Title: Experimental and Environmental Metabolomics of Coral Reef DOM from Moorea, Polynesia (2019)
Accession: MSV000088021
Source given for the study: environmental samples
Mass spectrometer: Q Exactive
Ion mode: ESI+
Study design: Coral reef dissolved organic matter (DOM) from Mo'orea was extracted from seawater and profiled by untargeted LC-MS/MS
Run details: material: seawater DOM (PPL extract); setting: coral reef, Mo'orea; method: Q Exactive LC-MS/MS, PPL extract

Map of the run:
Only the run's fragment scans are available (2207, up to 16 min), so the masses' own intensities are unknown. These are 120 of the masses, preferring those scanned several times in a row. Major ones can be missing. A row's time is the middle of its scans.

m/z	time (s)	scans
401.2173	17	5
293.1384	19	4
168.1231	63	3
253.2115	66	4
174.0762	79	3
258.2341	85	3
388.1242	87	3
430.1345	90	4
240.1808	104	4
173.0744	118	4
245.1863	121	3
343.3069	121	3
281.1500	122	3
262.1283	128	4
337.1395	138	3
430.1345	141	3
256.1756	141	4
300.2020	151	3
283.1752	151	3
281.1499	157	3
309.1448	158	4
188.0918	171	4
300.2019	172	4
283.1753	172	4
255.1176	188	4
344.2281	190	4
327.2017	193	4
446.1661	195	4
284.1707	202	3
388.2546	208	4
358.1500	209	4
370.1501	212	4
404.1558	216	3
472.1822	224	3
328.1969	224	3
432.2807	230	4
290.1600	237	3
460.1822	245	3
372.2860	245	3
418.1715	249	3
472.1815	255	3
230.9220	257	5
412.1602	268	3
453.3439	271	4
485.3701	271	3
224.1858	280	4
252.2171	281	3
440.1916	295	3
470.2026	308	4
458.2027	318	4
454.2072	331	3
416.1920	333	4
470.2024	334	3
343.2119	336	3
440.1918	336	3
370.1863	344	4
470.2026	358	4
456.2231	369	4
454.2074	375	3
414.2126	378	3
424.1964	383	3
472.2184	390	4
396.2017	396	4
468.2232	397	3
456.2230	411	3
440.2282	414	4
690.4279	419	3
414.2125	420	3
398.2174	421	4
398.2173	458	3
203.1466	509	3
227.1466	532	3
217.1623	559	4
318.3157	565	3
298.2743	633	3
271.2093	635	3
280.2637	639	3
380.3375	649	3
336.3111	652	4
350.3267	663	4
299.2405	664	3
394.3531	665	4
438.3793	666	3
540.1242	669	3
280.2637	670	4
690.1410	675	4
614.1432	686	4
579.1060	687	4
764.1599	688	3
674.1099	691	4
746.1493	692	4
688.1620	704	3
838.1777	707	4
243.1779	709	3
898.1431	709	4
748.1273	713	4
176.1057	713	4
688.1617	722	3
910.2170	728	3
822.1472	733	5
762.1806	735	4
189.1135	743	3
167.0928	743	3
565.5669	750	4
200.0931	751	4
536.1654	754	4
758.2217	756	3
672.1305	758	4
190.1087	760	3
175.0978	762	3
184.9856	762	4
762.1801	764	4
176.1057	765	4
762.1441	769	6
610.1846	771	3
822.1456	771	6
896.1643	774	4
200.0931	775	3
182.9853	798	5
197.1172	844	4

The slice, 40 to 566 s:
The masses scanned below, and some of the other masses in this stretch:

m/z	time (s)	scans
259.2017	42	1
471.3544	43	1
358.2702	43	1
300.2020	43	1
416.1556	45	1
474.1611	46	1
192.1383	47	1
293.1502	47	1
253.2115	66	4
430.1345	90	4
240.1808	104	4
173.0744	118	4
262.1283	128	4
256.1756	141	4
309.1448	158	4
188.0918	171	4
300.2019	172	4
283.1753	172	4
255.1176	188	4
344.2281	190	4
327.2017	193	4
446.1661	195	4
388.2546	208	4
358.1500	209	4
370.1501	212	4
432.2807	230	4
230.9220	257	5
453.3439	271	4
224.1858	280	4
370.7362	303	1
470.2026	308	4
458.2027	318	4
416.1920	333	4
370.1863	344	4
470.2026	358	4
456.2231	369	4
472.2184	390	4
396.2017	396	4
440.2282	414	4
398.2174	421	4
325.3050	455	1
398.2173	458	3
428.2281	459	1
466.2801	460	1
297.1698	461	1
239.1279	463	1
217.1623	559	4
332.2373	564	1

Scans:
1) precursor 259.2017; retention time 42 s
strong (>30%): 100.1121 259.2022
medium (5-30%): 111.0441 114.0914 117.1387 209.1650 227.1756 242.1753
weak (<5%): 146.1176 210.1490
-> Ion C13H27N2O3+, likely [M+H]+ of C13H26N2O3; structure open. Estimated probability 0.99.
Chance of each structure for C13H26N2O3 [M+H]+:
- 0.45 methyl 6-(6-aminohexylamino)-6-oxohexanoate, COC(=O)CCCCC(=O)NCCCCCCN
- 0.18 7-(6-aminohexylamino)-7-oxoheptanoic acid, NCCCCCCNC(=O)CCCCCC(=O)O
- 0.37 something else

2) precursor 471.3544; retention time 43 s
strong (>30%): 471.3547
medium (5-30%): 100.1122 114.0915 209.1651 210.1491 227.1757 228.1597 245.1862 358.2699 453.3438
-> Peaks explained: 210.1491 C12H20NO2+, 100.1122 C6H14N+. Ion C24H47N4O5+, likely [M+H]+ of C24H46N4O5; structure open. Estimated probability 0.97.

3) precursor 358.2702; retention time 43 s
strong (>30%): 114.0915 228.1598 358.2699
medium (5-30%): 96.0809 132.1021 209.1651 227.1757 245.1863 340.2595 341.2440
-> Composition C18H36N3O4+; not identified further. Estimated probability 1.00.

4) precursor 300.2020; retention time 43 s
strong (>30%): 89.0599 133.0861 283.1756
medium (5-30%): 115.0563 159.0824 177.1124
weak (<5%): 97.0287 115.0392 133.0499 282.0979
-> Fragments: 133.0861 C6H13O3+, 89.0599 C4H9O2+. Best structure, with high confidence: Hexaethylene glycol, OCCOCCOCCOCCOCCOCCO (C12H26O7, [M+NH4]+). Estimated probability 0.93. Class: Organooxygen compounds.
Chance of each structure for C12H26O7 [M+NH4]+:
- 0.93 Hexaethylene glycol, OCCOCCOCCOCCOCCOCCO
- 0.07 something else

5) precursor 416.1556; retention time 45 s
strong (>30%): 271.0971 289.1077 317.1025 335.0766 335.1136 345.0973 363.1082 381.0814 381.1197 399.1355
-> Assigned ions: 363.1082 C18H19O8+, 345.0973 C18H17O7+, 335.1136 C17H19O7+, 335.0766 C16H15O8+, 317.1025 C17H17O6+, 289.1077 C16H17O5+. Ion C18H26NO10+, likely [M+NH4]+ of C18H22O10; structure open. Estimated probability 0.98.

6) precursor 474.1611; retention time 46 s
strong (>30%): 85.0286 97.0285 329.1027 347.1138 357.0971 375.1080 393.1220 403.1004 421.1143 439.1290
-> Assigned ions: 421.1143 C20H21O10+, 375.1080 C19H19O8+, 357.0971 C19H17O7+, 347.1138 C18H19O7+, 329.1027 C18H17O6+, 85.0286 C4H5O2+. Composition C20H28NO12+; not identified further. Estimated probability 0.99.

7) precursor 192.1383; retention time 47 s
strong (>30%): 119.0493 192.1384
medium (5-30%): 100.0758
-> Fragments: 119.0493 C8H7O+, 100.0758 C5H10NO+. Composition C12H18NO+; not identified further. Estimated probability 1.00. Class: Benzene and substituted derivatives.

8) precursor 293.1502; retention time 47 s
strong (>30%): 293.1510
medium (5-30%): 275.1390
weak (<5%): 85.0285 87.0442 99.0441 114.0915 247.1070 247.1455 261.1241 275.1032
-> Composition C15H21N2O4+; not identified further. Estimated probability 0.91.

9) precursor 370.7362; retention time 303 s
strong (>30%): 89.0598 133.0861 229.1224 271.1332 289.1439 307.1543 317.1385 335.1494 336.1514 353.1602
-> Fragments with one fitting formula: 133.0861 C6H13O3+, 89.0598 C4H9O2+. Possible markers: 133.0861 (polyethylene glycol unit), 89.0598 (polyethylene glycol unit).

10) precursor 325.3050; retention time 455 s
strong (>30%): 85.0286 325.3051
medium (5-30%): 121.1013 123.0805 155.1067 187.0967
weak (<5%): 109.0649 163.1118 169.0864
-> Fragments with one fitting formula: 123.0805 C8H11O+, 121.1013 C9H13+, 85.0286 C4H5O2+.

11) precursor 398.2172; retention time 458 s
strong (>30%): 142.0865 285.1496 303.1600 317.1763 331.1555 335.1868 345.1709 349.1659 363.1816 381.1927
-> Composition C20H32NO7+; not identified further. Estimated probability 1.00.

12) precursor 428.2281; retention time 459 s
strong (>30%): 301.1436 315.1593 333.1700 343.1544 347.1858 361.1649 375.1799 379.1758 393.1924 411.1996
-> Ion C21H34NO8+, likely [M+NH4]+ of C21H30O8; structure open. Estimated probability 0.94.

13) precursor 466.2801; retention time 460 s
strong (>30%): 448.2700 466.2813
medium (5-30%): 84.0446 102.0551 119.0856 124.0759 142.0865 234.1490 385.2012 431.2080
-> Composition C25H40NO7+; not identified further. Estimated probability 1.00.

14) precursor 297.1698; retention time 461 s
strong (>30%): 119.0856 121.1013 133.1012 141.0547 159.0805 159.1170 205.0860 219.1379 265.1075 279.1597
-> Fragment formulas: 279.1597 C16H23O4+, 219.1379 C14H19O2+, 141.0547 C7H9O3+, 119.0856 C9H11+. Composition C16H25O5+; not identified further. Estimated probability 0.91.

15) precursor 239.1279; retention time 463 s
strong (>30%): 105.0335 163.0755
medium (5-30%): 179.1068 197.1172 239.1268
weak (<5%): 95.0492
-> Assigned ions: 197.1172 C11H17O3+, 179.1068 C11H15O2+, 163.0755 C10H11O2+, 105.0335 C7H5O+, 95.0492 C6H7O+. Ion C13H19O4+, likely [M+H]+ of C13H18O4; structure open. Estimated probability 0.96.

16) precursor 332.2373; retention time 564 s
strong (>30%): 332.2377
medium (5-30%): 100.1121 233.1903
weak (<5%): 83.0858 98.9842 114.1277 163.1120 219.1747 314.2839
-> Fragments with one fitting formula: 100.1121 C6H14N+, 83.0858 C6H11+. Tentative formulas, best first: C16H34N3O2S+ 0.14.

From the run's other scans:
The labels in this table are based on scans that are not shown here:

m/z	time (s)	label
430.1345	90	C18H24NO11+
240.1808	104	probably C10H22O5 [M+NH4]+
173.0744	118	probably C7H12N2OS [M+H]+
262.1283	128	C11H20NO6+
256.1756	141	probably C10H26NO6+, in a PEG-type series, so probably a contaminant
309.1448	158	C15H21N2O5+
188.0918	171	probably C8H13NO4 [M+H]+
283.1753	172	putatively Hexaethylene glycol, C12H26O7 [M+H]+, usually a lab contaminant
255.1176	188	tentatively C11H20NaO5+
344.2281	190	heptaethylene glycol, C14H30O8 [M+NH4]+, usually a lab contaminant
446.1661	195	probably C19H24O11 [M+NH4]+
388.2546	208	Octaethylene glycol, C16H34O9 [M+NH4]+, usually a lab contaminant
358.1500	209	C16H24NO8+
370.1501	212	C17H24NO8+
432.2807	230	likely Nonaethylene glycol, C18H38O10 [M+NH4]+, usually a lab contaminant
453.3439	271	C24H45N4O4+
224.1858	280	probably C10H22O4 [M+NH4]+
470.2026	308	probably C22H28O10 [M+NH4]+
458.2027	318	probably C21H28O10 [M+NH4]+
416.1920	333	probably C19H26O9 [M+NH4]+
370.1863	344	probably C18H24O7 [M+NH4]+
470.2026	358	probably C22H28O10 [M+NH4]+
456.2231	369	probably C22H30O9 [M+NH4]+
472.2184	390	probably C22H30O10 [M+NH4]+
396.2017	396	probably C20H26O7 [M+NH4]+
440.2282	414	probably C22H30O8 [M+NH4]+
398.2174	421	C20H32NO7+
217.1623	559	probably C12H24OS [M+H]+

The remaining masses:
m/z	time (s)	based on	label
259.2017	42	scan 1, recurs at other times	probably C13H26N2O3 [M+H]+ (perhaps background, or a peak's tail)
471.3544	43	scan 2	probably C24H46N4O5 [M+H]+
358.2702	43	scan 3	C18H36N3O4+
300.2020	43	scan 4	Hexaethylene glycol, C12H26O7 [M+NH4]+, usually a lab contaminant
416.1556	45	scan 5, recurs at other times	probably C18H22O10 [M+NH4]+ (perhaps background, or a peak's tail)
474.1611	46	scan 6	C20H28NO12+
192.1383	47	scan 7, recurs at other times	C12H18NO+ (perhaps background, or a peak's tail)
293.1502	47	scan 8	C15H21N2O4+
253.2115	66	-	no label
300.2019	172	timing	probably [M+NH4]+ of the molecule that gives 283.1753 (putatively Hexaethylene glycol), usually a lab contaminant
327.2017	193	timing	probably [M+H]+ of the molecule that gives 344.2281 (heptaethylene glycol), usually a lab contaminant
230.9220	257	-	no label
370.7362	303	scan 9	no label
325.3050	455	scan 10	no label
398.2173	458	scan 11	C20H32NO7+
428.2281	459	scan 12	probably C21H30O8 [M+NH4]+
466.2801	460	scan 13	C25H40NO7+
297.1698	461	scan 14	C16H25O5+
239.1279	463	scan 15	probably C13H18O4 [M+H]+
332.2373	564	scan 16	no label

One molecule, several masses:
- At 172 s, 2 masses probably come from one molecule, putatively Hexaethylene glycol (C12H26O7), usually a lab contaminant: 283.1753 [M+H]+ and 300.2019 [M+NH4]+.
- At 190 s, 2 masses probably come from one molecule, heptaethylene glycol (C14H30O8), usually a lab contaminant: 344.2281 [M+NH4]+ and 327.2017 [M+H]+.